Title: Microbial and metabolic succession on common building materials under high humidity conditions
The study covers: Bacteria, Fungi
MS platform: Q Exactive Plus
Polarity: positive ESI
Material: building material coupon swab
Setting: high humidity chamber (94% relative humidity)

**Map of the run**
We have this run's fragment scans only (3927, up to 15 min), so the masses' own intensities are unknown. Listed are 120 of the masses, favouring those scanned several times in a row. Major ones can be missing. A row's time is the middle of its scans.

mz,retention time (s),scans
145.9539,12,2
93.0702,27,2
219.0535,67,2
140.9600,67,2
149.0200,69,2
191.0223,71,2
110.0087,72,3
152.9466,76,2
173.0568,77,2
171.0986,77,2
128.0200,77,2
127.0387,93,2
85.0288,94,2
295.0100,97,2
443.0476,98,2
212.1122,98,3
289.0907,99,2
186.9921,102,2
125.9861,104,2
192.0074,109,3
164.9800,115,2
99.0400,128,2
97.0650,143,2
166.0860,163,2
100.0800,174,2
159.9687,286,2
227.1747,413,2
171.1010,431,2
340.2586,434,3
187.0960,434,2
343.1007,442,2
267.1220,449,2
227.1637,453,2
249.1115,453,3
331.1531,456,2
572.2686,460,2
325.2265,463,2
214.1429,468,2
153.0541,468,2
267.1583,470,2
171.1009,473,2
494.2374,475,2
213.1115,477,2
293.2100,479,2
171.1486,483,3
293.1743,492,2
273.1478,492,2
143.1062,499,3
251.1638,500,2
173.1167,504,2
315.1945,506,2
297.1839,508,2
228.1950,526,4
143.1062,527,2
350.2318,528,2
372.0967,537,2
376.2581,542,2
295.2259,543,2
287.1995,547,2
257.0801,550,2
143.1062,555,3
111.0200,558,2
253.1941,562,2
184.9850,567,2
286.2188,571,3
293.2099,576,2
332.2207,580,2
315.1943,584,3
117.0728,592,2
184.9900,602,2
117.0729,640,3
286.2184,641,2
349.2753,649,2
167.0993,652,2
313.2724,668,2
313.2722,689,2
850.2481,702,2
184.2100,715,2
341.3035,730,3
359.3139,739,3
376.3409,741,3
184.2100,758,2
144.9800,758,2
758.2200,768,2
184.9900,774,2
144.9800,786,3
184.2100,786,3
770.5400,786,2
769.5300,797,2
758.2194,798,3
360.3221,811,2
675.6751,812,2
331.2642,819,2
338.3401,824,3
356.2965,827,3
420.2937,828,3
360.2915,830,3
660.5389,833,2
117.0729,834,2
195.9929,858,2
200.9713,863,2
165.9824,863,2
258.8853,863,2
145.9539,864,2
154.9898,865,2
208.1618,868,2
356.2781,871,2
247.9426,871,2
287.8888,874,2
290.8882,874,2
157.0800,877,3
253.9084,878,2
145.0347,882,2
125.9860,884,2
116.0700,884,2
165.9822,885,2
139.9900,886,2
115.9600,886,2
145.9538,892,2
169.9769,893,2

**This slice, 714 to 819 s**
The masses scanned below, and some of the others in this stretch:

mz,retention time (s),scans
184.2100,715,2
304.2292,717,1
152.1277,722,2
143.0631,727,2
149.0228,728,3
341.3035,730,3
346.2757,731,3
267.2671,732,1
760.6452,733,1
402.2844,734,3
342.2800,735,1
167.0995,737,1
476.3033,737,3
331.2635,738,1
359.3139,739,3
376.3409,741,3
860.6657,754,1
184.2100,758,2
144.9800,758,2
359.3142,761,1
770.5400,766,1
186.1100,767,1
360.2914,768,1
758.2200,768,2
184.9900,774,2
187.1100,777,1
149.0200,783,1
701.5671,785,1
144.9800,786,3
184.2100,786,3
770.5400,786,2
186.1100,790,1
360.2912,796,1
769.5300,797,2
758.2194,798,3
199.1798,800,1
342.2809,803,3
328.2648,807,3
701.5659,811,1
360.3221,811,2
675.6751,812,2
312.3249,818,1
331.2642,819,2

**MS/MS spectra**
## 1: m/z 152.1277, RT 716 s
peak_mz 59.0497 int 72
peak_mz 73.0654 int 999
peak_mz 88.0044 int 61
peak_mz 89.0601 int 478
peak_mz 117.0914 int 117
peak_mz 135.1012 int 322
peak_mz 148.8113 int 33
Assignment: Likely 2-(2-Ethoxyethoxy)ethanol, CCOCCOCCO (C6H14O3, [M+NH4]+). (p = 0.81).
Structure candidates for C6H14O3 [M+NH4]+, most likely first: 2-(2-Ethoxyethoxy)ethanol, CCOCCOCCO 0.81 | other 0.19
Fragment ions: 59.0497 C3H7O+ | 73.0654 C4H9O+ from *CCOCC | 89.0601 C4H9O2+ | 117.0914 C6H13O2+ | 135.1012 C6H15O3+

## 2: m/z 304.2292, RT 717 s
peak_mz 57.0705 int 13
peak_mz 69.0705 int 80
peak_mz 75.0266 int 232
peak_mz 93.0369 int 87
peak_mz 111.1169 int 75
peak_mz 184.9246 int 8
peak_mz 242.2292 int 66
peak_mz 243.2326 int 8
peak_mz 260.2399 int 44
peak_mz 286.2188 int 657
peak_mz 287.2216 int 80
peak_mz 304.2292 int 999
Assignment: Losses from the precursor: H2O to 286.2188. Ranked ion formulas (unconfirmed): C16H34NO2S+, score 0.53. The first would be C16H33NO2S as [M+H]+. Under C16H34NO2S+: fragment formulas: 286.2188 C16H32NOS+, 260.2399 C15H34NS+, 111.1169 C8H15+, 93.0369 C3H9OS+, 75.0266 C3H7S+, 69.0705 C5H9+. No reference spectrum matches.

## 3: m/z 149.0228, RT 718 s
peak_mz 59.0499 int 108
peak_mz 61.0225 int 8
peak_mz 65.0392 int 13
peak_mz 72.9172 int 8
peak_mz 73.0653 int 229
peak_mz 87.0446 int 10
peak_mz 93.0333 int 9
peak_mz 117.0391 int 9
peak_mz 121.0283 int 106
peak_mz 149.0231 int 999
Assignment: The ion is C8H5O3+.

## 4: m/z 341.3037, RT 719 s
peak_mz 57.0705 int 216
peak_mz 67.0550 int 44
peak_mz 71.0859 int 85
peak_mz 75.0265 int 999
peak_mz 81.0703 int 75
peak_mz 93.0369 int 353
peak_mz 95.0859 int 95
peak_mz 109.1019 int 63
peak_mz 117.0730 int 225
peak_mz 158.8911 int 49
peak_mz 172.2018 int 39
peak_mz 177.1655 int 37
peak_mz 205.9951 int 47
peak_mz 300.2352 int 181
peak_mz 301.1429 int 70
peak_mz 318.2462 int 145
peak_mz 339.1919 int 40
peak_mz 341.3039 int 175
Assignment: Tentative composition C21H41O3+. This scan alone may not settle the call. Some main peaks are unassigned, so the spectrum may be mixed.

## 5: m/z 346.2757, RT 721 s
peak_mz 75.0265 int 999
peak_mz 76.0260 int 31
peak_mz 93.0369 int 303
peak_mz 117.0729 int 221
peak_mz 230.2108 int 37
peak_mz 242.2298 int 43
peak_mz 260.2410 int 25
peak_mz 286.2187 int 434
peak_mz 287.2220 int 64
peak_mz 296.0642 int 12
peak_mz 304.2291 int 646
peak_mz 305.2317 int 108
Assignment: Losses from the precursor: C3H6 to 304.2291. Ranked ion formulas (unconfirmed): C19H40NO2S+, score 0.11. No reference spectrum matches.

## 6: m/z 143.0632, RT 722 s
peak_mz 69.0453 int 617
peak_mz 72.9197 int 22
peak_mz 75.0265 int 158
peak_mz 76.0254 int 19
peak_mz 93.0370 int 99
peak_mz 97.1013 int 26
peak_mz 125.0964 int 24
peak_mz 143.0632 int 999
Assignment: C6H11N2S+; most likely C6H10N2S as [M+H]+. No structure assigned. This scan alone may not settle the call. (p = 0.78).
Structure candidates for C6H10N2S [M+H]+, most likely first: 3-imidazol-1-ylpropane-1-thiol, SCCCn1ccnc1 0.39 | other 0.61
Fragment ions: 69.0453 C3H5N2+ | 75.0265 C3H7S+ | 143.0632 C6H11N2S+ precursor

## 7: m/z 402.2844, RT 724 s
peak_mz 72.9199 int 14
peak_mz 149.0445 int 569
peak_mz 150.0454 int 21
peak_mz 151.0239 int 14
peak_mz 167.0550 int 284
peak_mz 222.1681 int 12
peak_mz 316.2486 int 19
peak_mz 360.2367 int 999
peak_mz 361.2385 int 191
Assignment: Reads as siloxane background ion. (p = 0.95)

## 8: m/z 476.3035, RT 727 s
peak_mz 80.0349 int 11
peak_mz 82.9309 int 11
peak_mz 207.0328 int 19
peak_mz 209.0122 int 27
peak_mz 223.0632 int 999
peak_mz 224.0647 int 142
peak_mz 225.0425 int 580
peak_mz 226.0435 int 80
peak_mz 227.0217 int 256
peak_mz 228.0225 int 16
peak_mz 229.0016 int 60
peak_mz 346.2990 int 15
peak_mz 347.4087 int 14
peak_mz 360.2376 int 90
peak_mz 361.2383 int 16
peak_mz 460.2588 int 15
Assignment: Reads as siloxane background ion. (p = 0.95)

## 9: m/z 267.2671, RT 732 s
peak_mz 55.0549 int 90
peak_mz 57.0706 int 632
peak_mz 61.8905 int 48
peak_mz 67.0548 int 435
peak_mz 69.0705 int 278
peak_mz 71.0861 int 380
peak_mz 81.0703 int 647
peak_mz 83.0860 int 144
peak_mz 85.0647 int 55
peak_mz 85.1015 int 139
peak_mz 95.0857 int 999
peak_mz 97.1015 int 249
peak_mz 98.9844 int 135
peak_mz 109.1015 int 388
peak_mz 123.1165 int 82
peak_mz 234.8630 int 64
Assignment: The ion is C18H35O+. (p = 1.00).
Fragment ions: 55.0549 C4H7+ | 57.0706 C4H9+ | 67.0548 C5H7+ | 69.0705 C5H9+ | 71.0861 C5H11+ | 81.0703 C6H9+ | 83.0860 C6H11+ | 85.0647 C5H9O+ | 85.1015 C6H13+ | 95.0857 C7H11+ | 97.1015 C7H13+ | 109.1015 C8H13+ | 123.1165 C9H15+

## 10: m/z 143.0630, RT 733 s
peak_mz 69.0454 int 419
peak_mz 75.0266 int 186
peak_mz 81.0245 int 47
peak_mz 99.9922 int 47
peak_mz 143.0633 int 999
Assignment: C6H11N2S+; most likely C6H10N2S as [M+H]+. No structure assigned. (p = 0.90).
Structure candidates for C6H10N2S [M+H]+, most likely first: 3-imidazol-1-ylpropane-1-thiol, SCCCn1ccnc1 0.26 | 1-imidazol-1-ylpropane-2-thiol, CC(S)Cn1ccnc1 0.08 | 2-pyrazol-1-ylpropane-2-thiol, CC(C)(S)n1cccn1 0.06 | other 0.60
Fragment ions: 69.0454 C3H5N2+ | 75.0266 C3H7S+ | 143.0633 C6H11N2S+ precursor

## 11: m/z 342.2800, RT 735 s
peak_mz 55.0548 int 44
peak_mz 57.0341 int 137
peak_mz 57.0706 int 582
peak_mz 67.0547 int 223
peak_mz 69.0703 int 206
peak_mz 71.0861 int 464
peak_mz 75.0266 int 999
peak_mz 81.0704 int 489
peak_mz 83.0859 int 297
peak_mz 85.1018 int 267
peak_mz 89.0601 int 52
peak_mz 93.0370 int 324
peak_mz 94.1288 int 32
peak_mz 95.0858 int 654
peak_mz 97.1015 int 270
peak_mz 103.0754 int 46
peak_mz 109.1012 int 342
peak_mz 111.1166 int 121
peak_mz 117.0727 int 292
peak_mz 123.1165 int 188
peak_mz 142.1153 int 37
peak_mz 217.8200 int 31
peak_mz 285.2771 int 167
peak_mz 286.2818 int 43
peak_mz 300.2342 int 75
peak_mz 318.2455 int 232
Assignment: Small ions: 123.1165 C9H15+, 111.1166 C8H15+, 109.1012 C8H13+, 97.1015 C7H13+, 95.0858 C7H11+, 89.0601 C4H9O2+, 85.1018 C6H13+, 83.0859 C6H11+, 81.0704 C6H9+, 71.0861 C5H11+, 69.0703 C5H9+, 67.0547 C5H7+, 57.0706 C4H9+, 57.0341 C3H5O+. No formula scored well. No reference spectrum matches.

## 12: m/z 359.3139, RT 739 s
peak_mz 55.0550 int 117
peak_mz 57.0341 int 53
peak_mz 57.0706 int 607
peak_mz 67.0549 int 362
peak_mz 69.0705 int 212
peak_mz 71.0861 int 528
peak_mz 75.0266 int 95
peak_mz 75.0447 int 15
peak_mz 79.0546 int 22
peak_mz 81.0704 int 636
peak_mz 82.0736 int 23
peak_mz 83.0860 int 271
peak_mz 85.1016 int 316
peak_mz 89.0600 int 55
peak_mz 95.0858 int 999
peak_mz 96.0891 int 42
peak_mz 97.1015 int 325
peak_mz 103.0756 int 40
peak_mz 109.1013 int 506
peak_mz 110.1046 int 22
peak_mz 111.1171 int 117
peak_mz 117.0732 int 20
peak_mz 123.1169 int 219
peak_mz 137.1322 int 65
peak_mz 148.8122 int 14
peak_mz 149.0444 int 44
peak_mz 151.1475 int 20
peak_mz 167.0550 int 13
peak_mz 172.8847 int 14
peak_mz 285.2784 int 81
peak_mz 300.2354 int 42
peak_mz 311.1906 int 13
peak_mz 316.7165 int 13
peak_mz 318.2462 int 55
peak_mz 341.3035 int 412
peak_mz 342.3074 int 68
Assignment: [M+H]+ of MG 18:0, C21H42O4; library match, given at the level the spectrum supports.
Fragment ions: 55.0550 C4H7+ | 57.0341 C3H5O+ | 57.0706 C4H9+ | 67.0549 C5H7+ | 69.0705 C5H9+ | 71.0861 C5H11+ | 75.0447 C3H7O2+ | 81.0704 C6H9+ | 83.0860 C6H11+ | 85.1016 C6H13+ | 95.0858 C7H11+ | 97.1015 C7H13+ | 103.0756 C5H11O2+ | 109.1013 C8H13+ | 111.1171 C8H15+ | 123.1169 C9H15+ | 137.1322 C10H17+ | 151.1475 C11H19+ | 285.2784 C18H37O2+ | 341.3035 C21H41O3+

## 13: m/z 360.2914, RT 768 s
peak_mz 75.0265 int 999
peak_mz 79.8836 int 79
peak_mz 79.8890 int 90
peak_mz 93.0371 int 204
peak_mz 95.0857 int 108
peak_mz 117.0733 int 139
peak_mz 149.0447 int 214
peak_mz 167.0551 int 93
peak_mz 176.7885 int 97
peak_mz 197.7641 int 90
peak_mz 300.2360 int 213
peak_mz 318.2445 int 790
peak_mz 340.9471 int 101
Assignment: Losses from the precursor: C3H6 to 318.2445. Small ions: 95.0857 C7H11+. Ranked ion formulas (unconfirmed): C20H42NO2S+, score 0.08. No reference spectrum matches.

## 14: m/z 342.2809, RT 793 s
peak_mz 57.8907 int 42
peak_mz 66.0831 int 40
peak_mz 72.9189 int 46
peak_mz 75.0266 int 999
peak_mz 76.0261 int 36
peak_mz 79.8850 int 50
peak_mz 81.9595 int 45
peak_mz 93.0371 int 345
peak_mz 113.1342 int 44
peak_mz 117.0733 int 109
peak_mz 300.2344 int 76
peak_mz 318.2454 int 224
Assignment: Ranked ion formulas (unconfirmed): C20H40NOS+, score 0.39. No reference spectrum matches.

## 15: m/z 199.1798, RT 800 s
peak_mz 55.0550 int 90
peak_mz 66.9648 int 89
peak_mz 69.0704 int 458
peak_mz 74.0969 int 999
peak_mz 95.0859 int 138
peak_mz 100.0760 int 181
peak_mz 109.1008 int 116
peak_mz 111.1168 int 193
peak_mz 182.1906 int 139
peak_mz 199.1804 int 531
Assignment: C11H23N2O+; most likely C11H22N2O as [M+H]+. No structure assigned. (p = 0.87).
Structure candidates for C11H22N2O [M+H]+, most likely first: 3-cyclohexyl-1,1-diethylurea, CCN(CC)C(=O)NC1CCCCC1 0.21 | other 0.79
Fragment ions: 55.0550 C4H7+ | 69.0704 C5H9+ | 74.0969 C4H12N+ | 95.0859 C7H11+ | 100.0760 C5H10NO+ | 109.1008 C8H13+ | 111.1168 C8H15+ | 199.1804 C11H23N2O+ precursor

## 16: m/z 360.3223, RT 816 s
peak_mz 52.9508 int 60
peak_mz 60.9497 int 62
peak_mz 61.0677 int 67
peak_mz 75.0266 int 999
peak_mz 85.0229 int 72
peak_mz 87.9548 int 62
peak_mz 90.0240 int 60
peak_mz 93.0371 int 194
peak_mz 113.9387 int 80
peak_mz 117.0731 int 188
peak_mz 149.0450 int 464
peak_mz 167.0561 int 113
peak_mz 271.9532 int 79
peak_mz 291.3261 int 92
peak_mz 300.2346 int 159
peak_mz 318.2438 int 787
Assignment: The ion is C22H43NNaO+. Another ion of the same compound would help confirm this. Some main peaks are unassigned, so the spectrum may be mixed.

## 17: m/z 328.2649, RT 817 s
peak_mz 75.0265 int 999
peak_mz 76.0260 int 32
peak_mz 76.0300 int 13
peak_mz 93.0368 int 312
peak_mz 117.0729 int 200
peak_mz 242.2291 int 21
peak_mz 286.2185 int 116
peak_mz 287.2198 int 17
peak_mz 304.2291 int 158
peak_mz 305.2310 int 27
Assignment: Losses from the precursor: C3H6 to 286.2185. Ranked ion formulas (unconfirmed): C19H38NOS+, score 0.27. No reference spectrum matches.

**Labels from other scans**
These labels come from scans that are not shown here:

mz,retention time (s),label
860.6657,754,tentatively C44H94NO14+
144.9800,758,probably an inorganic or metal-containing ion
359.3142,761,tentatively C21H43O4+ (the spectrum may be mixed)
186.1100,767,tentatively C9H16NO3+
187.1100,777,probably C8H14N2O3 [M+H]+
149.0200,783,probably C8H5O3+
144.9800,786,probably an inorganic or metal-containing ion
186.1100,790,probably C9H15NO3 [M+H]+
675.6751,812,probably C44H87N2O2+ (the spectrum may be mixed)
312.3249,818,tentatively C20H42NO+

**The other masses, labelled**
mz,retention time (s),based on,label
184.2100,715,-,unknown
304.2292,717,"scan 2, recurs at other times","unknown (perhaps background, or a peak's tail)"
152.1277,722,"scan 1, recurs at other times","likely 2-(2-Ethoxyethoxy)ethanol, C6H14O3 [M+NH4]+, usually a lab contaminant (perhaps background, or a peak's tail)"
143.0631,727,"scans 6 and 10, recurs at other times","probably C6H10N2S [M+H]+ (perhaps background, or a peak's tail)"
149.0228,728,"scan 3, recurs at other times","probably C8H5O3+ (perhaps background, or a peak's tail)"
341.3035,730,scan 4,tentatively C21H41O3+ (the spectrum may be mixed)
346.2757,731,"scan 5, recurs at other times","unknown (perhaps background, or a peak's tail)"
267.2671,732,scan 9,C18H35O+
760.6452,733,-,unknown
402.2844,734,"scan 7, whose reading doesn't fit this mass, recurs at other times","unknown (perhaps background, or a peak's tail)"
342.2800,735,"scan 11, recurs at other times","unknown (perhaps background, or a peak's tail)"
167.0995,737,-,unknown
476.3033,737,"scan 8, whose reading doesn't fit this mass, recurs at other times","unknown (perhaps background, or a peak's tail)"
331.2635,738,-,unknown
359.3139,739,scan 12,"putatively MG 18:0, C21H42O4 [M+H]+"
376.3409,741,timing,probably [M+NH4]+ of the molecule that gives 359.3139 (putatively MG 18:0)
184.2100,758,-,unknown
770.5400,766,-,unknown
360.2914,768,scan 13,unknown
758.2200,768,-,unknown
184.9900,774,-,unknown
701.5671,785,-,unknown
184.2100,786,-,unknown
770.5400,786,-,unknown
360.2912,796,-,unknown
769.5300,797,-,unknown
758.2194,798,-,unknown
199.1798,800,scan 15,probably C11H22N2O [M+H]+
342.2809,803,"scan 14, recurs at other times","unknown (perhaps background, or a peak's tail)"
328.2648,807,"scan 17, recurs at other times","unknown (perhaps background, or a peak's tail)"
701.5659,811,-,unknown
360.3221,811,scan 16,probably C22H43NNaO+ (the spectrum may be mixed)
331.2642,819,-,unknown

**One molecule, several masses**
- At 739 s, 2 masses probably come from one molecule, putatively MG 18:0 (C21H42O4): 359.3139 [M+H]+ and 376.3409 [M+NH4]+.